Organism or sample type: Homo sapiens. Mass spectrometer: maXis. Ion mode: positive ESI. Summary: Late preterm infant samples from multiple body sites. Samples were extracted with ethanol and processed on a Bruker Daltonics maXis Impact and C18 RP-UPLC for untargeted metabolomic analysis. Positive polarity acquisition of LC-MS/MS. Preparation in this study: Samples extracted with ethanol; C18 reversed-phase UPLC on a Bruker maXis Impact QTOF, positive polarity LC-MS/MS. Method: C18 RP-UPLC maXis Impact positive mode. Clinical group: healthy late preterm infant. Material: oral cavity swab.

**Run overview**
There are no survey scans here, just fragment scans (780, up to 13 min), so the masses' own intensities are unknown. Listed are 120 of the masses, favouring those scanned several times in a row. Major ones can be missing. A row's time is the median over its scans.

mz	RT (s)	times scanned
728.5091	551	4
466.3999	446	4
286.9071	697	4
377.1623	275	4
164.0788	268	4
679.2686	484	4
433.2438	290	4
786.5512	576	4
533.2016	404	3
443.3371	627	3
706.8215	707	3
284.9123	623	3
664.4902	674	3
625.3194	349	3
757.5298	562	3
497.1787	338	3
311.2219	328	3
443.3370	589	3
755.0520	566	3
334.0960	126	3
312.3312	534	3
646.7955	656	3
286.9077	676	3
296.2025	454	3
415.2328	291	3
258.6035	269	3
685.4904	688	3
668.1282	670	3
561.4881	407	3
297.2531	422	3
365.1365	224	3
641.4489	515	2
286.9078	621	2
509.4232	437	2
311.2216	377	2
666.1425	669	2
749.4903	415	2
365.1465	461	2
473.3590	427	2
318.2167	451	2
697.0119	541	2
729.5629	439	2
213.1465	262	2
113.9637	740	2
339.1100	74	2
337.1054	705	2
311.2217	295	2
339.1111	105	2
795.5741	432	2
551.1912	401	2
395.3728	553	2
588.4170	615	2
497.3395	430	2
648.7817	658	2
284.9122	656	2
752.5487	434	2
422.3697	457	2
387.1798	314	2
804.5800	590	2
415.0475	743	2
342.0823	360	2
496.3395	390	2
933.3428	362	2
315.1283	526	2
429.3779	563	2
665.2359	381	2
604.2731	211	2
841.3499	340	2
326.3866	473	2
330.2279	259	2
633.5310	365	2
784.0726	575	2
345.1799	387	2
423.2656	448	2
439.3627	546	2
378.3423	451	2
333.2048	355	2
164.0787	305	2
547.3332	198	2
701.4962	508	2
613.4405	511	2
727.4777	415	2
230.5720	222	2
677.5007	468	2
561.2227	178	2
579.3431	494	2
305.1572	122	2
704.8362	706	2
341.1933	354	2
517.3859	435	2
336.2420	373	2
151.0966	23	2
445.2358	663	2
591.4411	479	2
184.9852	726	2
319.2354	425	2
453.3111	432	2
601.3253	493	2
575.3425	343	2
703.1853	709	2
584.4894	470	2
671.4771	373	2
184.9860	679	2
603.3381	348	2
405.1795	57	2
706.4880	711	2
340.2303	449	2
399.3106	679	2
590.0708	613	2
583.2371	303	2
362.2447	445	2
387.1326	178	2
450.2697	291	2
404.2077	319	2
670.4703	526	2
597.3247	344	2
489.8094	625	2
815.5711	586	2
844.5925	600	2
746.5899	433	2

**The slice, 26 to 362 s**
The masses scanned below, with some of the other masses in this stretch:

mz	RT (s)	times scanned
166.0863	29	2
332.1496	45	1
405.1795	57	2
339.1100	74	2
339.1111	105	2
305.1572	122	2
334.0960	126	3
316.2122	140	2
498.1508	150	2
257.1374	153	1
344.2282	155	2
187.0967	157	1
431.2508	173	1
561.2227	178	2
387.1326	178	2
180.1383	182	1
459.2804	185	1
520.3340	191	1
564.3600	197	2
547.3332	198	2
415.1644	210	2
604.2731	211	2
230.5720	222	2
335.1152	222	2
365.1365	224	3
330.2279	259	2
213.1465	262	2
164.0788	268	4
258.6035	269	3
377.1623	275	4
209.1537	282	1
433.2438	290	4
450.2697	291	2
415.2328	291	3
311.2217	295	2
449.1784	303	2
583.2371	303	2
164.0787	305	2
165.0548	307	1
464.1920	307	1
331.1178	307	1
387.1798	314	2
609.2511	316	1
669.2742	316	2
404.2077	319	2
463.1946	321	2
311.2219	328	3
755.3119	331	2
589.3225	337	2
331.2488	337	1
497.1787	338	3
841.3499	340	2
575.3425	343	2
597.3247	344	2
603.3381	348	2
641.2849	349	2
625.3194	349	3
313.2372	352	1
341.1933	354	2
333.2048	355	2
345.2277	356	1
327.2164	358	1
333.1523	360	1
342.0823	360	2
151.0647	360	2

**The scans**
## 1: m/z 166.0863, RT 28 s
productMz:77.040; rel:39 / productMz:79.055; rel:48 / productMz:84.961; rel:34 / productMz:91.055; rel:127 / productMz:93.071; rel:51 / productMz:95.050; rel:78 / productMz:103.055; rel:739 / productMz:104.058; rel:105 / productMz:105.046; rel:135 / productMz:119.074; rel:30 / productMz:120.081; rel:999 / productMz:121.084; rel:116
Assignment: Level 2: Phenylalanine | C9H11NO2 | [M+H]+ | NC(Cc1ccccc1)C(=O)O.
Peaks: 79.055: C6H7+ (C3H5NO2 lost) | 91.055: C7H7+ benzyl/tropylium | 93.071: C7H9+ (C2H3NO2 lost) | 95.050: C6H7O+ (C3H5NO lost) | 103.055: C8H7+ (CH5NO2 lost) | 120.081: C8H10N+ phenylalanine immonium

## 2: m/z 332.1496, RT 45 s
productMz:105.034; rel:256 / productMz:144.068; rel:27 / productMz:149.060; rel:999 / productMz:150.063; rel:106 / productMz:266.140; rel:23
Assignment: C18H18O5, seen as [M+NH4]+; assigned to Diethylene glycol dibenzoate, O=C(OCCOCCOC(=O)c1ccccc1)c1ccccc1.
Ranked candidates for C18H18O5 [M+NH4]+: Diethylene glycol dibenzoate, O=C(OCCOCCOC(=O)c1ccccc1)c1ccccc1 (97%) | other (3%)
Peaks: 105.034: C7H5O+ benzoyl | 149.060: C9H9O2+

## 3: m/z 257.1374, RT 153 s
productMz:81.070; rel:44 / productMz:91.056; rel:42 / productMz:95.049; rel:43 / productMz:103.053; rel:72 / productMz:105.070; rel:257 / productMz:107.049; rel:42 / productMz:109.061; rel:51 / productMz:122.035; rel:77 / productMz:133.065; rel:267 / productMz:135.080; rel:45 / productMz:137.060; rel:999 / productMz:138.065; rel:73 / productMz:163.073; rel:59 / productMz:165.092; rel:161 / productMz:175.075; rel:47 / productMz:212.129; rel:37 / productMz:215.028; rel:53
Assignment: Likely formula C13H20O5 ([M+H]+, ion C13H21O5+).
Ranked candidates for C13H20O5 [M+H]+: 2-[4-(3-Hydroxypropyl)-2-methoxyphenoxy]-1,3-propanediol, COc1cc(CCCO)ccc1OC(CO)CO (50%) | other (50%)
Peaks: 81.070: C6H9+ | 91.056: C7H7+ | 95.049: C6H7O+ | 103.053: C8H7+ | 105.070: C8H9+ | 107.049: C7H7O+ | 133.065: C9H9O+ | 135.080: C9H11O+ | 137.060: C8H9O2+ | 165.092: C10H13O2+ (C3H8O3 lost) | 175.075: C11H11O2+

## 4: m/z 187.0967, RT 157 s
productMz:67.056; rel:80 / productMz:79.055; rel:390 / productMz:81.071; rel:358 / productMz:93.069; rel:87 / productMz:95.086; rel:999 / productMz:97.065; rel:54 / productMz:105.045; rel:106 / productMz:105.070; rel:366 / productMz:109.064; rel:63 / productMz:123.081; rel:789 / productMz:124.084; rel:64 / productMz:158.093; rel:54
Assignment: Likely formula C9H14O4 ([M+H]+, ion C9H15O4+).
Peaks: 79.055: C6H7+ | 81.071: C6H9+ | 93.069: C7H9+ (C2H6O4 lost) | 95.086: C7H11+ (C2H4O4 lost) | 97.065: C6H9O+ (C3H6O3 lost) | 105.070: C8H9+ | 109.064: C7H9O+ (C2H6O3 lost) | 123.081: C8H11O+ (CH2O2 + H2O lost)

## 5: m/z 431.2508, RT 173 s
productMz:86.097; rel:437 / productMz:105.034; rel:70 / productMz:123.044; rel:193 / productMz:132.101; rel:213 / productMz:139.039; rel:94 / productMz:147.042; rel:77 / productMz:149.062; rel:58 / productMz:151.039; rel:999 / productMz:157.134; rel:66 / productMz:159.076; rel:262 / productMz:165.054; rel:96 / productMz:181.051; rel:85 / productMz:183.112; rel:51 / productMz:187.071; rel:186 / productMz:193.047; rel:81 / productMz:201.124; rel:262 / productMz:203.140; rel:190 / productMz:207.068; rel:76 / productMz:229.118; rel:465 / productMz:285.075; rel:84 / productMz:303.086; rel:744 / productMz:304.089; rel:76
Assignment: Likely formula C19H34N4O7 ([M+H]+, ion C19H35N4O7+).
Peaks: 86.097: C5H12N+ | 105.034: C7H5O+ | 123.044: C7H7O2+ | 132.101: C6H14NO2+ | 139.039: C7H7O3+ | 151.039: C8H7O3+ | 157.134: C8H17N2O+ | 159.076: C6H11N2O3+ | 183.112: C9H15N2O2+ | 187.071: C7H11N2O4+ | 193.047: C5H9N2O6+ | 201.124: C9H17N2O3+ | 203.140: C9H19N2O3+ | 229.118: C10H17N2O4+

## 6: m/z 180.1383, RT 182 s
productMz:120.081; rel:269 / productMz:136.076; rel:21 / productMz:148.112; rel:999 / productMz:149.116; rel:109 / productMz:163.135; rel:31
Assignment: The ion is C11H18NO+.
Peaks: 120.081: C8H10N+ (C3H8O lost) | 148.112: C10H14N+ (CH4O lost)

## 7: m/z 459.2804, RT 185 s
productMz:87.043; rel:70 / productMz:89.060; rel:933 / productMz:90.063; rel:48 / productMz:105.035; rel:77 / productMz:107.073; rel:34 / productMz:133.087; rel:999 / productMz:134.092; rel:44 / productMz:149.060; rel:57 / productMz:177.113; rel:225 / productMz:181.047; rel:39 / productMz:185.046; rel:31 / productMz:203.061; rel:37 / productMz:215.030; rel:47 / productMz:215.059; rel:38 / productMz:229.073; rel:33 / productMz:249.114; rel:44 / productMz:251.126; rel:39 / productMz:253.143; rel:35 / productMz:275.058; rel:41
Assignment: The ion is C20H43O11+.
Peaks: 87.043: C4H7O2+ | 89.060: C4H9O2+ | 105.035: C7H5O+ | 133.087: C6H13O3+ | 149.060: C9H9O2+ | 177.113: C8H17O4+ | 249.114: C14H17O4+ | 275.058: C7H15O11+

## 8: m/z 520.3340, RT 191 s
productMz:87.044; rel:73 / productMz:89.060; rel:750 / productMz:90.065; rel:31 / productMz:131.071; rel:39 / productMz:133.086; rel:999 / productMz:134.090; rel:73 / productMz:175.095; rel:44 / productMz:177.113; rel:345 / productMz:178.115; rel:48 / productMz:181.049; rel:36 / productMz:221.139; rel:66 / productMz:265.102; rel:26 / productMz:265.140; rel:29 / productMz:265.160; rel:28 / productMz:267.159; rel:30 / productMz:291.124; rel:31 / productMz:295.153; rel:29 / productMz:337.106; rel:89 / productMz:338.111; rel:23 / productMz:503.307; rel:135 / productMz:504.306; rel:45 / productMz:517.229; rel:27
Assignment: C22H46O12, seen as [M+NH4]+; assigned to undecaethylene glycol, OCCOCCOCCOCCOCCOCCOCCOCCOCCOCCOCCO. Likely class: Organooxygen compounds.
Ranked candidates for C22H46O12 [M+NH4]+: undecaethylene glycol, OCCOCCOCCOCCOCCOCCOCCOCCOCCOCCOCCO (93%) | other (7%)
Peaks: 87.044: C4H7O2+ | 89.060: C4H9O2+ | 133.086: C6H13O3+ | 175.095: C8H15O4+ | 177.113: C8H17O4+ | 221.139: C10H21O5+ | 503.307: C22H47O12+ (NH3 lost) | 504.306: C21H46NO12+ (CH4 lost)

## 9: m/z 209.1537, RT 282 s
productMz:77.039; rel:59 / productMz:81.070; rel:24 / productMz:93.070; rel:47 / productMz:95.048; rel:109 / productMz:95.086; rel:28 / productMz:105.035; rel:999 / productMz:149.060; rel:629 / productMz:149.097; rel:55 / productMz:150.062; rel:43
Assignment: The ion is C13H21O2+.
Peaks: 77.039: C6H5+ | 93.070: C7H9+ | 95.048: C6H7O+ | 105.035: C7H5O+ | 149.097: C10H13O+ (C3H8O lost)

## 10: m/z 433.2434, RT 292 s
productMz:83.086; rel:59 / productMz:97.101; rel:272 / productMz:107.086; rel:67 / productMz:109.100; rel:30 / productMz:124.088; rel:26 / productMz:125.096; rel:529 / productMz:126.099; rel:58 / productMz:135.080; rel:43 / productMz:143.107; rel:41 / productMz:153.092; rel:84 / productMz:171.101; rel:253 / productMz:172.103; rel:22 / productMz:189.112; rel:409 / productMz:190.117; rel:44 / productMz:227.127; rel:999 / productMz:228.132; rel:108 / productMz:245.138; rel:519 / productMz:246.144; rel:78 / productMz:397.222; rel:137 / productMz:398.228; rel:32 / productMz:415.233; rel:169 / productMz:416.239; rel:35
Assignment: Tentative composition C21H37O9+.
Peaks: 83.086: C6H11+ | 97.101: C7H13+ | 107.086: C8H11+ | 125.096: C8H13O+ | 135.080: C9H11O+ | 143.107: C8H15O2+ | 153.092: C9H13O2+ | 171.101: C9H15O3+ | 189.112: C9H17O4+ | 227.127: C12H19O4+ | 245.138: C12H21O5+ | 397.222: C21H33O7+ (2 H2O lost) | 415.233: C21H35O8+ (H2O lost)

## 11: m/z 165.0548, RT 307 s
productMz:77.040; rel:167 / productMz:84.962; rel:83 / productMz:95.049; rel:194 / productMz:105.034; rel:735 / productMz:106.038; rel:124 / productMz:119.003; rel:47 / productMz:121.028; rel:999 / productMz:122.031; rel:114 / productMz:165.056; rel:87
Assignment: The ion is C9H9O3+.
Peaks: 77.040: C6H5+ (C3H4O3 lost) | 95.049: C6H7O+ (C3H2O2 lost) | 105.034: C7H5O+ (C2H4O2 lost) | 121.028: C7H5O2+ (C2H4O lost) | 165.056: precursor

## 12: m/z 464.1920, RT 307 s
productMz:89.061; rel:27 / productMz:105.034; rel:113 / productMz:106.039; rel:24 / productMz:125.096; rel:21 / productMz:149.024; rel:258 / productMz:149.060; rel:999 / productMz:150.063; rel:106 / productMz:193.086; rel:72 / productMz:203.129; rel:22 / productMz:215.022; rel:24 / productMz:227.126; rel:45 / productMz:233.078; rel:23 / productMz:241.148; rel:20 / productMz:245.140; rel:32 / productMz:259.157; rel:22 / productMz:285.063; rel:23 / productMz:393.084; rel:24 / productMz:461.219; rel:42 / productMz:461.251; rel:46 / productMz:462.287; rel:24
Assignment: Likely formula C23H26O9 ([M+NH4]+, ion C23H30NO9+). Likely class: Benzene and substituted derivatives.
Ranked candidates for C23H26O9 [M+NH4]+: O=C(OCCOCCOC(=O)c1ccccc1C(=O)OCCOCCO)c1ccccc1 (in silico) (8%) | O=C(OCCOCCOCCOCCOC(=O)c1ccccc1C(=O)O)c1ccccc1 (in silico) (8%) | other (84%)
Peaks: 105.034: C7H5O+ | 149.024: C8H5O3+ | 149.060: C9H9O2+ | 193.086: C11H13O3+ | 227.126: C12H19O4+

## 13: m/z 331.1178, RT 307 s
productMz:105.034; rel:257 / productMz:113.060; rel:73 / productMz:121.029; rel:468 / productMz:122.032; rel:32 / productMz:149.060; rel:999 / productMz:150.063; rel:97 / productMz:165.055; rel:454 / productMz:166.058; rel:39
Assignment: Likely formula C18H18O6 ([M+H]+, ion C18H19O6+).
Ranked candidates for C18H18O6 [M+H]+: O=C(OCCOCCOC(=O)c1ccc(O)cc1)c1ccccc1 (in silico) (17%) | O=C(OCCOCCOC(=O)c1ccccc1O)c1ccccc1 (in silico) (6%) | other (77%)
Peaks: 105.034: C7H5O+ | 113.060: C6H9O2+ | 121.029: C7H5O2+ | 149.060: C9H9O2+ | 165.055: C9H9O3+

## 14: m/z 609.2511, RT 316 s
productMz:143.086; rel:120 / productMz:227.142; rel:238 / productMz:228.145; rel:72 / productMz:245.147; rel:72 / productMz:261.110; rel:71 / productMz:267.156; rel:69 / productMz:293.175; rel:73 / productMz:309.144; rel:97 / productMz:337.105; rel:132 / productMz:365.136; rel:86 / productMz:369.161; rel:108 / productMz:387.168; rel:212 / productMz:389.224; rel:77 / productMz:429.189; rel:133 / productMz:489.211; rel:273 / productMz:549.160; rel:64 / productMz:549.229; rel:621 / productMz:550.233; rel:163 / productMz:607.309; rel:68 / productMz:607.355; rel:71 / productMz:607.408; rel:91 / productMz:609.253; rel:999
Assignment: Likely formula C28H42O13 ([M+Na]+, ion C28H42NaO13+).
Peaks: 143.086: C11H11+ | 309.144: C18H22NaO3+ | 387.168: C18H27O9+ | 429.189: C22H30NaO7+ | 549.229: C26H38NaO11+ (C2H4O2 lost) | 609.253: precursor

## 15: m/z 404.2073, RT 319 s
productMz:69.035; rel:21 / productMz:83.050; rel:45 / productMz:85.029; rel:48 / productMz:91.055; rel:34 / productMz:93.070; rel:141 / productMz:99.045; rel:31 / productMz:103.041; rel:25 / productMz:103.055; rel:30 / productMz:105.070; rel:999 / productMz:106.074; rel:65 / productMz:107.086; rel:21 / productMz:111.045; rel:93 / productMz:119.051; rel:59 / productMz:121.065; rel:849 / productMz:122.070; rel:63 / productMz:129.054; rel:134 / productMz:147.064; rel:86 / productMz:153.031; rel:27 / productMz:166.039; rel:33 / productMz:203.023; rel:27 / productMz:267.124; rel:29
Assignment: Likely formula C22H26O6 ([M+NH4]+, ion C22H30NO6+).
Ranked candidates for C22H26O6 [M+NH4]+: Cc1ccc(C2OC3COC(c4ccc(C)cc4)OC3C(C(O)CO)O2)cc1 (47%) | Cc1ccc(C2OCC(C(O)C(O)C3COC(c4ccc(C)cc4)O3)O2)cc1 (9%) | Cc1ccccc1C1OC2COC(c3ccccc3C)OC2C(C(O)CO)O1 (4%) | Cc1ccc(C2OCC(C3OC(c4ccc(C)cc4)OC3C(O)CO)O2)cc1 (3%) | other (37%)
Peaks: 83.050: C5H7O+ | 85.029: C4H5O2+ | 93.070: C7H9+ | 105.070: C8H9+ | 111.045: C6H7O2+ | 119.051: C8H7O+ | 121.065: C8H9O+ | 129.054: C6H9O3+ | 147.064: C6H11O4+

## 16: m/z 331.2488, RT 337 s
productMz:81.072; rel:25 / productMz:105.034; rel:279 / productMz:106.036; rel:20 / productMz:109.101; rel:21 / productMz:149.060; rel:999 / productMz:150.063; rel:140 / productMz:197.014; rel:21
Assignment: The ion is C18H35O5+. This ion alone may not settle the call.
Peaks: 105.034: C7H5O+ | 149.060: C9H9O2+

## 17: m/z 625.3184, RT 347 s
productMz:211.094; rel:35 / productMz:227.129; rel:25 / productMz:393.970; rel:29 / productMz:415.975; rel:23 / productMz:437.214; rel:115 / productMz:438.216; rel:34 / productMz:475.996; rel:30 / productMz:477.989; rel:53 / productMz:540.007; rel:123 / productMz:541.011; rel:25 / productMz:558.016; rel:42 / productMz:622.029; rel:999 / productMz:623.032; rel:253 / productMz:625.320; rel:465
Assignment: Tentative composition C30H50NaO12+. This scan alone may not settle the call. Some main peaks are unassigned, so the spectrum may be mixed.

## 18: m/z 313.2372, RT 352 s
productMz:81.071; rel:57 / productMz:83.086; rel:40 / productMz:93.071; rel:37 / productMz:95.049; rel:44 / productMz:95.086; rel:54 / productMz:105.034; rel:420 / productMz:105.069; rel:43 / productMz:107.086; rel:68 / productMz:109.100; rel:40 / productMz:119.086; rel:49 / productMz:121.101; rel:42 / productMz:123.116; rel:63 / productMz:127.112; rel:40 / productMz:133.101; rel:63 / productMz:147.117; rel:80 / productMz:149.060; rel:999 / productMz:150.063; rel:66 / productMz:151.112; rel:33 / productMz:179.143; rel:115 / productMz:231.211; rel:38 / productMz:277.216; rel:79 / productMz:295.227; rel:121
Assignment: The ion is C18H33O4+. This scan alone may not settle the call.
Peaks: 81.071: C6H9+ | 83.086: C6H11+ | 95.049: C6H7O+ | 95.086: C7H11+ | 105.034: C7H5O+ | 105.069: C8H9+ | 107.086: C8H11+ | 109.100: C8H13+ | 119.086: C9H11+ | 121.101: C9H13+ | 123.116: C9H15+ | 133.101: C10H13+ | 147.117: C11H15+ | 149.060: C9H9O2+ | 179.143: C12H19O+ | 277.216: C18H29O2+ (2 H2O lost) | 295.227: C18H31O3+ (H2O lost)

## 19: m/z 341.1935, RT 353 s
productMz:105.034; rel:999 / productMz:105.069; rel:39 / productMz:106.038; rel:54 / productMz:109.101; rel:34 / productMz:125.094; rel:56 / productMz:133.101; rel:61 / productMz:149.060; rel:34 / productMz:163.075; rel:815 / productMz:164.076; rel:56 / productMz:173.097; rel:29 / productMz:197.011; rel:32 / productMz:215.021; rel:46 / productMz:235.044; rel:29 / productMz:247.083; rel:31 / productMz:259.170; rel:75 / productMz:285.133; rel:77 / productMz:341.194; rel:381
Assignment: Candidate ion formulas, none certain: C18H29O6+ 0.19. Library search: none.

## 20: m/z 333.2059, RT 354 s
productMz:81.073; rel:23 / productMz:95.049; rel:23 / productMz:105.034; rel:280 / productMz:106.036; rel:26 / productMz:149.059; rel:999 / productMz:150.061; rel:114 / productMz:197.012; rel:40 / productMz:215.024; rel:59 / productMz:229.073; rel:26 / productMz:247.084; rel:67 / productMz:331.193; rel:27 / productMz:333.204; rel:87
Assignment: Tentative composition C18H30NaO4+. This ion alone may not settle the call.
Peaks: 105.034: C7H5O+ | 333.204: precursor

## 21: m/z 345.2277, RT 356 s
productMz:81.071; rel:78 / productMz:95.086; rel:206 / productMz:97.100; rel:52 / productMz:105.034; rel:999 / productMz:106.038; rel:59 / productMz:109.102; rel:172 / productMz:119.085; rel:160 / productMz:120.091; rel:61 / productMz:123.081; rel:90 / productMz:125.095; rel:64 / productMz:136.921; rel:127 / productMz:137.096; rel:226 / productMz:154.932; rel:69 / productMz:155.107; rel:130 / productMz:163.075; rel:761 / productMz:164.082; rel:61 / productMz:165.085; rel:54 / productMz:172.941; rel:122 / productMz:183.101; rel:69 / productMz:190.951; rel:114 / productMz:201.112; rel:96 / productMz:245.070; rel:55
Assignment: Tentative composition C18H33O6+. This ion alone may not settle the call.
Peaks: 81.071: C6H9+ | 95.086: C7H11+ | 97.100: C7H13+ | 105.034: C7H5O+ | 109.102: C8H13+ | 119.085: C9H11+ | 123.081: C8H11O+ | 125.095: C8H13O+ | 137.096: C9H13O+ | 155.107: C9H15O2+ | 163.075: C10H11O2+ | 183.101: C10H15O3+ | 201.112: C10H17O4+

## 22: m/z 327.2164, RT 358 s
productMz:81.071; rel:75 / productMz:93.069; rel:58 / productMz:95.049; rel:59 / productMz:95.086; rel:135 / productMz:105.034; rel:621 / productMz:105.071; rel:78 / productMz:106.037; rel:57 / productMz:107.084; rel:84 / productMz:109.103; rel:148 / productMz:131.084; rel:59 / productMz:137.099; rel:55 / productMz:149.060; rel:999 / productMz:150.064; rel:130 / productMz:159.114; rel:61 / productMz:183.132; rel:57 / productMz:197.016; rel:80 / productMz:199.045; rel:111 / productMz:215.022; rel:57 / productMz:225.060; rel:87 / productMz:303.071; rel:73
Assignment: Likely formula C18H30O5 ([M+H]+, ion C18H31O5+).
Peaks: 81.071: C6H9+ | 93.069: C7H9+ | 95.049: C6H7O+ | 95.086: C7H11+ | 105.034: C7H5O+ | 105.071: C8H9+ | 107.084: C8H11+ | 109.103: C8H13+ | 131.084: C10H11+ | 149.060: C9H9O2+

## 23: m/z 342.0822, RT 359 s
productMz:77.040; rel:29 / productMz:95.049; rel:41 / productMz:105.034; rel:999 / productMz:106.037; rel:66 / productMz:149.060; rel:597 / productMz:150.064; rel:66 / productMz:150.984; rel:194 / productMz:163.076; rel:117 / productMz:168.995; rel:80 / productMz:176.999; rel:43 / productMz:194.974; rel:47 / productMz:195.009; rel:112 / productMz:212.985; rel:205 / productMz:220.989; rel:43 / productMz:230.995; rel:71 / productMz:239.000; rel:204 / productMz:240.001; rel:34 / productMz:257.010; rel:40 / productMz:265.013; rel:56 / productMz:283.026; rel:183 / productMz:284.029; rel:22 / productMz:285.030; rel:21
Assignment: Probably not a sample metabolite as such: calcium adduct ion, CaC17H19N2OCl+.

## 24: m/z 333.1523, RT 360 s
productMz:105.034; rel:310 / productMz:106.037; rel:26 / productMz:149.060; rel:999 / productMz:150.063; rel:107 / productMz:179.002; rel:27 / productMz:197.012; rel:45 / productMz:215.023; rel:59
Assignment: Tentatively Diethylene glycol dibenzoate, O=C(OCCOCCOC(=O)c1ccccc1)c1ccccc1 (C18H18O5, [M+NH4]+). The selected precursor is its M+1 isotope peak.

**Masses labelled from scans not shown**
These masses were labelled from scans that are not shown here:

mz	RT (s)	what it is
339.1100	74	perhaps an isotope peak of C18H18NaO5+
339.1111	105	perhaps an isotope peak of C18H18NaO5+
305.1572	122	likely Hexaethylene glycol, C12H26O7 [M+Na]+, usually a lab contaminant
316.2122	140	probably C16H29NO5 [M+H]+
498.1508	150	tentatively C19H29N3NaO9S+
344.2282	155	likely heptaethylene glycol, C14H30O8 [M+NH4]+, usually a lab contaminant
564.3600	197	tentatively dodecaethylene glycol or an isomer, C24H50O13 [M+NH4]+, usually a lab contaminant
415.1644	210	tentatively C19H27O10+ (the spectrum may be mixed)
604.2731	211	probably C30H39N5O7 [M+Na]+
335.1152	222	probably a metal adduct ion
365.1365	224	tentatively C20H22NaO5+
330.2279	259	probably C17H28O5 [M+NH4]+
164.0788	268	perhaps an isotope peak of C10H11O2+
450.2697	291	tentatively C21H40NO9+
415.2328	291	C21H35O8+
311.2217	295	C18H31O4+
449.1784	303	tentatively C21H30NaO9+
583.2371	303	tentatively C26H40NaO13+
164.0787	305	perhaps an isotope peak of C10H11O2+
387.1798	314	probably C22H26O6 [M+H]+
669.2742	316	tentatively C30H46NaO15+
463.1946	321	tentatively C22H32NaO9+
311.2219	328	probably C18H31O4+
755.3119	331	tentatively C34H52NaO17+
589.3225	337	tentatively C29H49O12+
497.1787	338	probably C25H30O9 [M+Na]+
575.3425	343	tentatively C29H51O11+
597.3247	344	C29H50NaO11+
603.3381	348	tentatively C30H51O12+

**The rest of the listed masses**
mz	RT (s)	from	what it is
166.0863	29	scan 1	putatively Phenylalanine, C9H11NO2 [M+H]+
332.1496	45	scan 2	Diethylene glycol dibenzoate, C18H18O5 [M+NH4]+, usually a lab contaminant
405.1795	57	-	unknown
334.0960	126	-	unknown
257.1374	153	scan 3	probably C13H20O5 [M+H]+
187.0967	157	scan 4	probably C9H14O4 [M+H]+
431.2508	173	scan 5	probably C19H34N4O7 [M+H]+
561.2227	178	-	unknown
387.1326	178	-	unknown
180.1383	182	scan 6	C11H18NO+
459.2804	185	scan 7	C20H43O11+, in a PEG-type series, so probably a contaminant
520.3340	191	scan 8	undecaethylene glycol, C22H46O12 [M+NH4]+, usually a lab contaminant
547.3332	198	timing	probably [M+H]+ of the molecule that gives 564.3600 (tentatively dodecaethylene glycol or an isomer), usually a lab contaminant
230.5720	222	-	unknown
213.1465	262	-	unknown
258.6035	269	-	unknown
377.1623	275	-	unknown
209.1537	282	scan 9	C13H21O2+
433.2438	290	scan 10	tentatively C21H37O9+
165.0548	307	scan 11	C9H9O3+
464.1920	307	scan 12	probably C23H26O9 [M+NH4]+
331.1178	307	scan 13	probably C18H18O6 [M+H]+
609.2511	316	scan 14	probably C28H42O13 [M+Na]+
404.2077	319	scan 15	probably C22H26O6 [M+NH4]+
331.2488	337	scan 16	probably C18H35O5+
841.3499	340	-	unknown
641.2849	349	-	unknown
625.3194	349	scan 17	tentatively C30H50NaO12+ (the spectrum may be mixed)
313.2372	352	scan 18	probably C18H33O4+
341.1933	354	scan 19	unknown
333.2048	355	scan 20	tentatively C18H30NaO4+
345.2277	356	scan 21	tentatively C18H33O6+
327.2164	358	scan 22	probably C18H30O5 [M+H]+
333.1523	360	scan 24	perhaps an isotope peak of C18H22NO5+
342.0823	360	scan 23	probably a calcium adduct ion
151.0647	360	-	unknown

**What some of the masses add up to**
- At 197 s, 2 masses probably come from one molecule, tentatively dodecaethylene glycol or an isomer (C24H50O13), usually a lab contaminant: 564.3600 [M+NH4]+ and 547.3332 [M+H]+.